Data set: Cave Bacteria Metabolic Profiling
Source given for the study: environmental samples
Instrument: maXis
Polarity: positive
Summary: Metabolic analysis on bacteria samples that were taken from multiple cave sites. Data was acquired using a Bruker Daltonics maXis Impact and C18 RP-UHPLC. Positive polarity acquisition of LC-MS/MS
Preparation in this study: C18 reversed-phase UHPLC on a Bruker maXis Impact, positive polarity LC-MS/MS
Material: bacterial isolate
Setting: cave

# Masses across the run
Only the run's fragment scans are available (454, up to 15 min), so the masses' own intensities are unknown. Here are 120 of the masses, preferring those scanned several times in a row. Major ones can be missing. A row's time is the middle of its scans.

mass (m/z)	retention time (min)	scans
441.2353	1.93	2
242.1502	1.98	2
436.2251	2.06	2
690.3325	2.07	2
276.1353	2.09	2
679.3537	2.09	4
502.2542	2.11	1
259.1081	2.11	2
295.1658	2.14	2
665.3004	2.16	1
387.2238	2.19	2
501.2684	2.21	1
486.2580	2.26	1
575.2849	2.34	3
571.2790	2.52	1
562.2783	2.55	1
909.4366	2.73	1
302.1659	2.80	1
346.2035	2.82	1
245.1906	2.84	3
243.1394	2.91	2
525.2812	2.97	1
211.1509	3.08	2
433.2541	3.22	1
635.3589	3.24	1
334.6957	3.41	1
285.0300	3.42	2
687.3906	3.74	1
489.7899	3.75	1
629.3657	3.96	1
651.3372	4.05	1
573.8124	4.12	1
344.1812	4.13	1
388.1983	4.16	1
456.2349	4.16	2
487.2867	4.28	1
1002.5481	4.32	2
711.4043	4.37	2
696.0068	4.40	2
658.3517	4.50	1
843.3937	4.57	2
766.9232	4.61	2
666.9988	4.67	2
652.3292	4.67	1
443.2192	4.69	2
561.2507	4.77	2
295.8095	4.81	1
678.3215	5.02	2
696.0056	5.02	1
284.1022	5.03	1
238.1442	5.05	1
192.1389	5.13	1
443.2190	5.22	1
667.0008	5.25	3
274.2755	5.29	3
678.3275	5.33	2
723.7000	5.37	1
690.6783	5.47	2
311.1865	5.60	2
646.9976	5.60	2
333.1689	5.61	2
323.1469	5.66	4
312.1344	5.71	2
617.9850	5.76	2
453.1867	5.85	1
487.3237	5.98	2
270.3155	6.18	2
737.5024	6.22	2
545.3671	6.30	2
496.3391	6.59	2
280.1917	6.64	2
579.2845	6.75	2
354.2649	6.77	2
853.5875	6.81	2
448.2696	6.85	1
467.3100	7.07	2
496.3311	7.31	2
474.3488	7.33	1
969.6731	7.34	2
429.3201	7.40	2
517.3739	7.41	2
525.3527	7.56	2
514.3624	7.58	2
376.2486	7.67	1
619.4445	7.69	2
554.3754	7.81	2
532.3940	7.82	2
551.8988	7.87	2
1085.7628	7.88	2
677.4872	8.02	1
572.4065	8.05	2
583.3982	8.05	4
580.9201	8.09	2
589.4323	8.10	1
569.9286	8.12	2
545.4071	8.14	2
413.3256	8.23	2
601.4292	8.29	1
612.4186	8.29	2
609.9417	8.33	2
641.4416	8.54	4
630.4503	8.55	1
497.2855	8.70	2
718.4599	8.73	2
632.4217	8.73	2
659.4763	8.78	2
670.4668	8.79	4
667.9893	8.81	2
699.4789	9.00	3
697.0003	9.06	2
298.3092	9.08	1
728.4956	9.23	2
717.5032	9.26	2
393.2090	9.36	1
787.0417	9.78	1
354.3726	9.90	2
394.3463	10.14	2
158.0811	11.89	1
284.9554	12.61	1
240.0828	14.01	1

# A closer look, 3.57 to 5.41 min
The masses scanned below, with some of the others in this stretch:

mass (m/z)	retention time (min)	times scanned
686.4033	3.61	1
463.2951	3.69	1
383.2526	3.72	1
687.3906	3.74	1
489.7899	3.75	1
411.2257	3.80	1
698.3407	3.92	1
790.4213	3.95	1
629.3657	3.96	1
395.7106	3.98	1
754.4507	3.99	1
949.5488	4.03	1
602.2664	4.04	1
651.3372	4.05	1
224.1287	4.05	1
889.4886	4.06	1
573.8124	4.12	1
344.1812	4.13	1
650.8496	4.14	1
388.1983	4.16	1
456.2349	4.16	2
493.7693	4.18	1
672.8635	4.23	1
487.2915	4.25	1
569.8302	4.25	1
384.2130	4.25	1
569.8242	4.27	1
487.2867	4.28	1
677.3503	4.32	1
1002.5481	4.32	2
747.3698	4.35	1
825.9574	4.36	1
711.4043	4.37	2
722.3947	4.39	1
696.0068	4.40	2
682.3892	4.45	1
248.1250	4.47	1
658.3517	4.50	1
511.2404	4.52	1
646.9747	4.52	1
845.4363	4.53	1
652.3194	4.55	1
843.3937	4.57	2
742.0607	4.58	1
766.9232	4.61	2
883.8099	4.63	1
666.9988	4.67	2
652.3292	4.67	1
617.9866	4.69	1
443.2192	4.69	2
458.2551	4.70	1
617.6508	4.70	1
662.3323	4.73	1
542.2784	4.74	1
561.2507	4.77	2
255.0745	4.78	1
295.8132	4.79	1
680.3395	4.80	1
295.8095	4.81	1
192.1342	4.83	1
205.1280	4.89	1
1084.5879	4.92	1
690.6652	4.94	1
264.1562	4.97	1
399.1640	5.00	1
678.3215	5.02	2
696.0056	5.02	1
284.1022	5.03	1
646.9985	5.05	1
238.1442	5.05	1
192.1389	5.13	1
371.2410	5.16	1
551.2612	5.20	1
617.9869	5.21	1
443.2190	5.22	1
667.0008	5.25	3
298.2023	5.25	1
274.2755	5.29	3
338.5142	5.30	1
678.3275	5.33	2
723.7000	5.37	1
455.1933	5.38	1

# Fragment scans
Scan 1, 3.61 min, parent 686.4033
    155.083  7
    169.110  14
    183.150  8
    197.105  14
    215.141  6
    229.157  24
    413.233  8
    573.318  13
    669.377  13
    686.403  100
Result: Tentatively CCC(C)C(NC(=O)C1CCCN1C(=O)C(Cc1ccccc1)NC(=O)C1CCCN1C(=O)CNC(=O)C(N)CCCNC(=N)N)C(=O)O or a related isomer (C33H51N9O7, [M+H]+). (p = 0.62). Class: Polypeptides.
Fragment ions: m/z 155.083 C7H11N2O2+; m/z 183.150 C10H19N2O+; m/z 669.377 C33H49N8O7+ (loss of NH3); m/z 686.403 precursor

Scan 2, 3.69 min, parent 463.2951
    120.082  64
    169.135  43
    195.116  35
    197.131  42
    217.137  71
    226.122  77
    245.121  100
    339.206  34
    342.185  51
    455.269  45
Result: No formula scored well. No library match.

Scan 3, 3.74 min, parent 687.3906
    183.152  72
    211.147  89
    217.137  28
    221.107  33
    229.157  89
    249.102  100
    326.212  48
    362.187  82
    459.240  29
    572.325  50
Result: Best ion formula, uncertain: C33H51N8O8+. This scan alone may not settle the call. (p = 0.65).
Fragment ions: m/z 221.107 C15H13N2+; m/z 249.102 C16H13N2O+

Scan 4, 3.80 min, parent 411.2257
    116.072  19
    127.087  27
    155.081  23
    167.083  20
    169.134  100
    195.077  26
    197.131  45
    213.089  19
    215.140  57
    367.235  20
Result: Neutral losses: CO2 to 367.235. Fragments with one fitting formula: 116.072 C5H10NO2+. Formula candidates: C24H31N2O4+ 0.13. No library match.

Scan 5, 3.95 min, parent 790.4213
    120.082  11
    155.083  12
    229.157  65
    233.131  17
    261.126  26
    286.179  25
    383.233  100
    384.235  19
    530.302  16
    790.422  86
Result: Tentatively CCC(C)C(NC(=O)C1CCCN1C(=O)CNC(=O)C1CCCN1C(=O)C(Cc1ccccc1)NC(=O)C1CCCN1C(=O)C(N)Cc1ccc(O)cc1)C(=O)O or a related isomer (C41H55N7O9, [M+H]+). This scan alone may not settle the call. (p = 0.54).
Fragment ions: m/z 120.082 C8H10N+; m/z 155.083 C7H11N2O2+; m/z 233.131 C18H17+; m/z 790.422 precursor

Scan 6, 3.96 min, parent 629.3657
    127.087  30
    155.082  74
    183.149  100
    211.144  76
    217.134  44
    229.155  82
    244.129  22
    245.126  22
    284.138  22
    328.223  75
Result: Tentatively CCC(C)C(NC(=O)C1CCCN1C(=O)C(Cc1ccccc1)NC(=O)C1CCCN1C(=O)CN)C(=O)NC(C(=O)O)C(C)C or a related isomer (C32H48N6O7, [M+H]+). (p = 0.51). Class: Polypeptides.
Chance of each structure for C32H48N6O7 [M+H]+: CCC(C)C(NC(=O)C1CCCN1C(=O)C(Cc1ccccc1)NC(=O)C1CCCN1C(=O)CN)C(=O)NC(C(=O)O)C(C)C (33%); CC(C)CC(NC(=O)C1CCCN1C(=O)C(Cc1ccccc1)NC(=O)C1CCCN1C(=O)CN)C(=O)NC(C(=O)O)C(C)C (in silico) (4%); other (63%)
Fragment ions: m/z 127.087 C6H11N2O+; m/z 155.082 C7H11N2O2+; m/z 183.149 C10H19N2O+; m/z 211.144 C11H19N2O2+; m/z 217.134 C13H17N2O+; m/z 229.155 C11H21N2O3+; m/z 244.129 C10H18N3O4+

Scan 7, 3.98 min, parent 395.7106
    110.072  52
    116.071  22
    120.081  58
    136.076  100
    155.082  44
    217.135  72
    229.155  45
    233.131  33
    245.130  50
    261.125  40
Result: Fragments with one fitting formula: 116.071 C5H10NO2+. No formula scored well. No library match.

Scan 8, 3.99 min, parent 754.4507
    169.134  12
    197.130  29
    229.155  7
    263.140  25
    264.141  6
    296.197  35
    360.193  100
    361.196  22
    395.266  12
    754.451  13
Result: Ion C39H60N7O8+, likely [M+H]+ of C39H59N7O8; structure open. (p = 0.87).
Chance of each structure for C39H59N7O8 [M+H]+: CC(C)C(N)C(=O)N1CCCC1C(=O)NC(C(=O)NC(C(=O)N1CCCC1C(=O)N1CCCC1C(=O)NC(Cc1ccccc1)C(=O)O)C(C)C)C(C)C (in silico) (12%); other (88%)
Fragment ions: m/z 169.134 C9H17N2O+; m/z 197.130 C10H17N2O2+; m/z 229.155 C11H21N2O3+; m/z 263.140 C14H19N2O3+; m/z 296.197 C15H26N3O3+; m/z 754.451 precursor

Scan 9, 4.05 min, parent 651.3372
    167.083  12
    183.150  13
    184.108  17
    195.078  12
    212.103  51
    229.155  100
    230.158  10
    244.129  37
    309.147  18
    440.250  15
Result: Ion C30H47N6O10+, likely [M+H]+ of C30H46N6O10; structure open. This scan alone may not settle the call. (p = 0.83).
Fragment ions: m/z 167.083 C8H11N2O2+; m/z 183.150 C10H19N2O+; m/z 184.108 C8H14N3O2+; m/z 195.078 C9H11N2O3+; m/z 212.103 C9H14N3O3+; m/z 229.155 C11H21N2O3+; m/z 244.129 C10H18N3O4+

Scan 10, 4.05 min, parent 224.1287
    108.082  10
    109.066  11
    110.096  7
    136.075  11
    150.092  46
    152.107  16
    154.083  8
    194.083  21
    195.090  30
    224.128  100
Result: Best ion formula, uncertain: C12H18NO3+. (p = 0.77).
Fragment ions: m/z 108.082 C7H10N+; m/z 109.066 C7H9O+; m/z 110.096 C7H12N+; m/z 136.075 C8H10NO+ (loss of C4H8O2); m/z 150.092 C9H12NO+ (loss of C3H6O2); m/z 152.107 C9H14NO+ (loss of C3H4O2); m/z 194.083 C10H12NO3+ (loss of C2H6); m/z 224.128 precursor

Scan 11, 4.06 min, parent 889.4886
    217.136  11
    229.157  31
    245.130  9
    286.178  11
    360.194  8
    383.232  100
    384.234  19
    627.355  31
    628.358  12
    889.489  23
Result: Tentatively CCC(C)C(NC(=O)C1CCCN1C(=O)CNC(=O)C1CCCN1C(=O)C(Cc1ccccc1)NC(=O)C1CCCN1C(=O)C(Cc1ccc(O)cc1)NC(=O)C(N)C(C)C)C(=O)O or a related isomer (C46H64N8O10, [M+H]+). (p = 0.51).
Chance of each structure for C46H64N8O10 [M+H]+: CCC(C)C(NC(=O)C1CCCN1C(=O)CNC(=O)C1CCCN1C(=O)C(Cc1ccccc1)NC(=O)C1CCCN1C(=O)C(Cc1ccc(O)cc1)NC(=O)C(N)C(C)C)C(=O)O (38%); other (62%)
Fragment ions: m/z 217.136 C13H17N2O+; m/z 889.489 precursor

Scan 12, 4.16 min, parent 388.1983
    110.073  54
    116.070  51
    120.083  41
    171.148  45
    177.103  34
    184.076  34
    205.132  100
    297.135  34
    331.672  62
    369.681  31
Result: Neutral losses: C3H9NO2 to 297.135. Fragments with one fitting formula: 116.070 C5H10NO2+. No formula scored well. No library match.

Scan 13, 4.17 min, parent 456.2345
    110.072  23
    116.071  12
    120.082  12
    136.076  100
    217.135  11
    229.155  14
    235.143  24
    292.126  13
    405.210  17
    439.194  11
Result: Fragments with one fitting formula: 116.071 C5H10NO2+. Formula candidates: C21H34N3O8+ 0.09. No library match.

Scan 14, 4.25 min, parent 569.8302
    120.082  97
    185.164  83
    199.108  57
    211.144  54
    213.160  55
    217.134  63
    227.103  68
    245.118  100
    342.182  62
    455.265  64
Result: No formula scored well. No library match.

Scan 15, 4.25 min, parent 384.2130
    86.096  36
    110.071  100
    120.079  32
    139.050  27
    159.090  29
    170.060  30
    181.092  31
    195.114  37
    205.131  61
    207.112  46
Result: Fragments with one fitting formula: 86.096 C5H12N+. Formula candidates: C18H30N3O6+ 0.13. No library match.

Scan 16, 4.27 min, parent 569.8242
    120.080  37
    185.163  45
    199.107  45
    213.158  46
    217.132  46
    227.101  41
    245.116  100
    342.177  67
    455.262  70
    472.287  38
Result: No formula scored well. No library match.

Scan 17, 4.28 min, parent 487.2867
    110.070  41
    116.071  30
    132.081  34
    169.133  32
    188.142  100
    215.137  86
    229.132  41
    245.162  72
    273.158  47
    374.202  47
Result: Ion C26H39N4O5+, likely [M+H]+ of C26H38N4O5; structure open. This scan alone may not settle the call. (p = 0.73).
Fragment ions: m/z 110.070 C5H8N3+; m/z 116.071 C5H10NO2+; m/z 132.081 C9H10N+; m/z 169.133 C9H17N2O+; m/z 215.137 C10H19N2O3+

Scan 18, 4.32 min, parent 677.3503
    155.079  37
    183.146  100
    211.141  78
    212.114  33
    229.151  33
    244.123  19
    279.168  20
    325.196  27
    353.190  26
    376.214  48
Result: No formula scored well. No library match.

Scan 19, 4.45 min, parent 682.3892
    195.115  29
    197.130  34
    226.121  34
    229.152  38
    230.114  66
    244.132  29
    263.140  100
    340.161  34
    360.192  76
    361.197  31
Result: No formula scored well. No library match.

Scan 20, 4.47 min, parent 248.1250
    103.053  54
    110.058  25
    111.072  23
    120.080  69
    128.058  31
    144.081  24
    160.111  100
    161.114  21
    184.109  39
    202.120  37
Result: Composition C14H18NO3+; not identified further. This scan alone may not settle the call. (p = 0.95).
Fragment ions: m/z 103.053 C8H7+; m/z 120.080 C8H10N+; m/z 144.081 C10H10N+; m/z 160.111 C11H14N+ (loss of C3H4O3)

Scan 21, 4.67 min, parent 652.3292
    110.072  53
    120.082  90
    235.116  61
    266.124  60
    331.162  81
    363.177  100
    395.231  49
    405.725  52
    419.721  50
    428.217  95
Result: No formula scored well. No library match.

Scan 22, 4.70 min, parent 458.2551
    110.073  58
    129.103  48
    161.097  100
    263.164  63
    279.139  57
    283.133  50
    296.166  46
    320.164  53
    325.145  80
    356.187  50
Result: Ion C26H36NO6+, likely [M+H]+ of C26H35NO6; structure open. This scan alone may not settle the call. (p = 0.86).
Fragment ions: m/z 161.097 C11H13O+; m/z 263.164 C16H23O3+; m/z 279.139 C19H19O2+; m/z 283.133 C18H19O3+; m/z 296.166 C19H22NO2+; m/z 325.145 C20H21O4+; m/z 356.187 C21H26NO4+

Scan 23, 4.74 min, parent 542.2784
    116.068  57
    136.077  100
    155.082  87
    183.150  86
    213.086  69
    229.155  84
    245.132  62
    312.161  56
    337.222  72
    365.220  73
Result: No formula scored well. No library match.

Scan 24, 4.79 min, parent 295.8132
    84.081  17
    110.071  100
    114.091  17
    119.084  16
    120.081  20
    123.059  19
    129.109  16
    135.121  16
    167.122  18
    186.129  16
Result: Fragments with one fitting formula: 84.081 C5H10N+. Possible markers: 84.081 (lysine or pipecolate immonium). No formula scored well. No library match.

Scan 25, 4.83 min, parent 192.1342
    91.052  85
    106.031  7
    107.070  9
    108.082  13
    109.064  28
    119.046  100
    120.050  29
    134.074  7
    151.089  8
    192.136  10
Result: Fragments with one fitting formula: 107.070 C4H11O3+. Formula candidates: C7H18N3O3+ 0.17. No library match.

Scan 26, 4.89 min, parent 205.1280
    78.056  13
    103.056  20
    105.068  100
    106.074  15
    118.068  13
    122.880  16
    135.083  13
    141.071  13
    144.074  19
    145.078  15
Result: Fragments with one fitting formula: 78.056 C2H8NO2+. No formula scored well. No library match.

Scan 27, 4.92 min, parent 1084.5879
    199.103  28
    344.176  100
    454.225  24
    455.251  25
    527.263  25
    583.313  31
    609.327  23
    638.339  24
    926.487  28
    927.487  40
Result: No formula scored well. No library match.

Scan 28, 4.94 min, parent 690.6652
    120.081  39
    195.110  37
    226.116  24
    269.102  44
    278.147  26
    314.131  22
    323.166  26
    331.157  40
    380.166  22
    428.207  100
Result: No formula scored well. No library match.

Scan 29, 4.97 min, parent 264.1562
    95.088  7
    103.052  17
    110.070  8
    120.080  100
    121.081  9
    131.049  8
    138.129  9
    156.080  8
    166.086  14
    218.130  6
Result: Tentatively Phe-C6:0, CCCCCC(=O)NC(Cc1ccccc1)C(=O)O or a related isomer (C15H21NO3, [M+H]+). This scan alone may not settle the call. (p = 0.53).
Chance of each structure for C15H21NO3 [M+H]+: Phe-C6:0, CCCCCC(=O)NC(Cc1ccccc1)C(=O)O (38%); 2-(4-methylpentanoylamino)-3-phenylpropanoic acid, CC(C)CCC(=O)NC(Cc1ccccc1)C(=O)O (15%); other (47%)
Fragment ions: m/z 103.052 C8H7+; m/z 120.080 C8H10N+; m/z 131.049 C9H7O+; m/z 138.129 C9H16N+; m/z 166.086 C9H12NO2+ (loss of C6H10O)

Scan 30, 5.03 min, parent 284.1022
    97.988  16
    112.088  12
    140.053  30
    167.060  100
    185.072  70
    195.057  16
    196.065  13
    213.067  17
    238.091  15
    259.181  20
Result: Ion C15H14N3O3+, likely [M+H]+ of C15H13N3O3; structure open. (p = 0.83).
Chance of each structure for C15H13N3O3 [M+H]+: 2-(9H-pyrido[3,4-b]indole-3-carbonylamino)propanoic acid, CC(NC(=O)c1cc2c(cn1)[nH]c1ccccc12)C(=O)O (38%); methyl 2-(9H-pyrido[3,4-b]indole-3-carbonylamino)acetate, COC(=O)CNC(=O)c1cc2c(cn1)[nH]c1ccccc12 (9%); other (53%)
Fragment ions: m/z 97.988 C3NO3+; m/z 167.060 C11H7N2+; m/z 185.072 C11H9N2O+ (loss of C4H5NO2); m/z 195.057 C12H7N2O+ (loss of C3H7NO2); m/z 213.067 C12H9N2O2+ (loss of C3H5NO)

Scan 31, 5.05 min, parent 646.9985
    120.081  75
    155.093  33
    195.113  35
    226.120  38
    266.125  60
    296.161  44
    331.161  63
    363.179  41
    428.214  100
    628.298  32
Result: No formula scored well. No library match.

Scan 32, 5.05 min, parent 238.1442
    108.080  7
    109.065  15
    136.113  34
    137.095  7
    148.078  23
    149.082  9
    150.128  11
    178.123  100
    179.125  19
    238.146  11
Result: Ion C13H20NO3+, likely [M+H]+ of C13H19NO3; structure open. (p = 0.82).
Fragment ions: m/z 108.080 C7H10N+; m/z 109.065 C7H9O+; m/z 136.113 C9H14N+; m/z 137.095 C9H13O+; m/z 148.078 C9H10NO+ (loss of C4H10O2); m/z 150.128 C10H16N+ (loss of C3H4O3); m/z 178.123 C11H16NO+ (loss of C2H4O2); m/z 238.146 precursor

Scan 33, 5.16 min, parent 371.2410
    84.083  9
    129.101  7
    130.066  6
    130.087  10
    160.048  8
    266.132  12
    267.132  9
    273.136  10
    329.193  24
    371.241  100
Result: Neutral losses: C3H6 to 329.193. Fragments with one fitting formula: 84.083 C5H10N+. Possible markers: 84.083 (lysine or pipecolate immonium). No formula scored well. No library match.

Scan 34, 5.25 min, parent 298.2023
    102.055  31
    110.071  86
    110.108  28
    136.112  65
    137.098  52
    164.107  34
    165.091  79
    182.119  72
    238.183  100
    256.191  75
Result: Best ion formula, uncertain: C16H28NO4+. (p = 0.81).
Fragment ions: m/z 102.055 C4H8NO2+; m/z 136.112 C9H14N+; m/z 164.107 C10H14NO+; m/z 165.091 C10H13O2+; m/z 182.119 C10H16NO2+; m/z 238.183 C14H24NO2+ (loss of C2H4O2); m/z 256.191 C14H26NO3+ (loss of C2H2O)

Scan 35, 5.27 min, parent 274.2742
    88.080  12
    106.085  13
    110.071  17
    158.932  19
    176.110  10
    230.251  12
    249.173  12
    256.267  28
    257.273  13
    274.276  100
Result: Best ion formula, uncertain: C16H36NO2+.

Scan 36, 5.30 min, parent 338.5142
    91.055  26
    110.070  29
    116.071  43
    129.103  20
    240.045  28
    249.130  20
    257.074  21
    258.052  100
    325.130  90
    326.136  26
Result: Fragments with one fitting formula: 116.071 C5H10NO2+. No formula scored well. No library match.

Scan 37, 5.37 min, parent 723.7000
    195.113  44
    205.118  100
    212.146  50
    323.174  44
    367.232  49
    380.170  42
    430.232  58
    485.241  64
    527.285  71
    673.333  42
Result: No formula scored well. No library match.

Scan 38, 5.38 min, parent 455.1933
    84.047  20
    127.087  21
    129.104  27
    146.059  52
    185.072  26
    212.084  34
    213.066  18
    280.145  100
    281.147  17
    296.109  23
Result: Formula candidates: C23H27N4O6+ 0.10. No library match.

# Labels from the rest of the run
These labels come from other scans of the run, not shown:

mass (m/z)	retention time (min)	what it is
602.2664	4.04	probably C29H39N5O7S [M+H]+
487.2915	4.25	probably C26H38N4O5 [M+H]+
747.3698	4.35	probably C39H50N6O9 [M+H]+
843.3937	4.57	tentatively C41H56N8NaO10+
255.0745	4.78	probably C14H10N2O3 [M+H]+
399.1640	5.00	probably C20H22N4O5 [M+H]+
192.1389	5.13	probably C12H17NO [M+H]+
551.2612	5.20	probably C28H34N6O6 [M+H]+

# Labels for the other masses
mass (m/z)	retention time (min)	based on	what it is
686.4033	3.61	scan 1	tentatively CCC(C)C(NC(=O)C1CCCN1C(=O)C(Cc1ccccc1)NC(=O)C1CCCN1C(=O)CNC(=O)C(N)CCCNC(=N)N)C(=O)O or an isomer, C33H51N9O7 [M+H]+
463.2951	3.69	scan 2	no label
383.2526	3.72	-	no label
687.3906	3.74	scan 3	tentatively C33H51N8O8+
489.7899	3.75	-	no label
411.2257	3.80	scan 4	no label
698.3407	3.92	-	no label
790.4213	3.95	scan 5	tentatively CCC(C)C(NC(=O)C1CCCN1C(=O)CNC(=O)C1CCCN1C(=O)C(Cc1ccccc1)NC(=O)C1CCCN1C(=O)C(N)Cc1ccc(O)cc1)C(=O)O or an isomer, C41H55N7O9 [M+H]+
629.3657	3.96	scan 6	tentatively CCC(C)C(NC(=O)C1CCCN1C(=O)C(Cc1ccccc1)NC(=O)C1CCCN1C(=O)CN)C(=O)NC(C(=O)O)C(C)C or an isomer, C32H48N6O7 [M+H]+
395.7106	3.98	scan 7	no label
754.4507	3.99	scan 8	probably C39H59N7O8 [M+H]+
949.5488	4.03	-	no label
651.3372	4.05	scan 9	probably C30H46N6O10 [M+H]+
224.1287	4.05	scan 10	tentatively C12H18NO3+
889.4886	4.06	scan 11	tentatively CCC(C)C(NC(=O)C1CCCN1C(=O)CNC(=O)C1CCCN1C(=O)C(Cc1ccccc1)NC(=O)C1CCCN1C(=O)C(Cc1ccc(O)cc1)NC(=O)C(N)C(C)C)C(=O)O or an isomer, C46H64N8O10 [M+H]+
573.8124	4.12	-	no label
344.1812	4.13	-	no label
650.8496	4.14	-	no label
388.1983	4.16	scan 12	no label
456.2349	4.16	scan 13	no label
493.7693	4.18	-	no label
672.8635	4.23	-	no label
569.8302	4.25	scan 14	no label
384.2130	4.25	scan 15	no label
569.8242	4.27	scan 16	no label
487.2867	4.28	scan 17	probably C26H38N4O5 [M+H]+
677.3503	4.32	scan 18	no label
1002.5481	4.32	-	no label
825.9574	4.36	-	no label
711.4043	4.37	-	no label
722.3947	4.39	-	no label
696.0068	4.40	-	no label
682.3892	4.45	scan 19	no label
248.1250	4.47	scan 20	probably C14H18NO3+
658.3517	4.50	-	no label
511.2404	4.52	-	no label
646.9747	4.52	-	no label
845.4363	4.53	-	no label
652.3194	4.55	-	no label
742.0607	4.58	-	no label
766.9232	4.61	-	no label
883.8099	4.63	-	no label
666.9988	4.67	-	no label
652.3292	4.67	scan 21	no label
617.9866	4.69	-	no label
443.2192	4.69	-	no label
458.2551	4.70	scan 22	probably C26H35NO6 [M+H]+
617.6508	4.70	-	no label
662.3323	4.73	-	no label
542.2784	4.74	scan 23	no label
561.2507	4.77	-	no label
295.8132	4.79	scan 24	no label
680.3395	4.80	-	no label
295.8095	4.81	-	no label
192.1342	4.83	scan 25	no label
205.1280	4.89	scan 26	no label
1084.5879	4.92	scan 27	no label
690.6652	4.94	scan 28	no label
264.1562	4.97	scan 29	tentatively Phe-C6:0 or an isomer, C15H21NO3 [M+H]+
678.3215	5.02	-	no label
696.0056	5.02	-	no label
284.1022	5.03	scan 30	probably C15H13N3O3 [M+H]+
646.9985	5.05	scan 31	no label
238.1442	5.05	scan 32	probably C13H19NO3 [M+H]+
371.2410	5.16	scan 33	no label
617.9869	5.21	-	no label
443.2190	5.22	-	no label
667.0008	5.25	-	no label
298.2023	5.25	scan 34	tentatively C16H28NO4+
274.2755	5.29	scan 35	tentatively C16H36NO2+
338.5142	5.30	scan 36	no label
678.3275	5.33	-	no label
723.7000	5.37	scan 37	no label
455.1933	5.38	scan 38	no label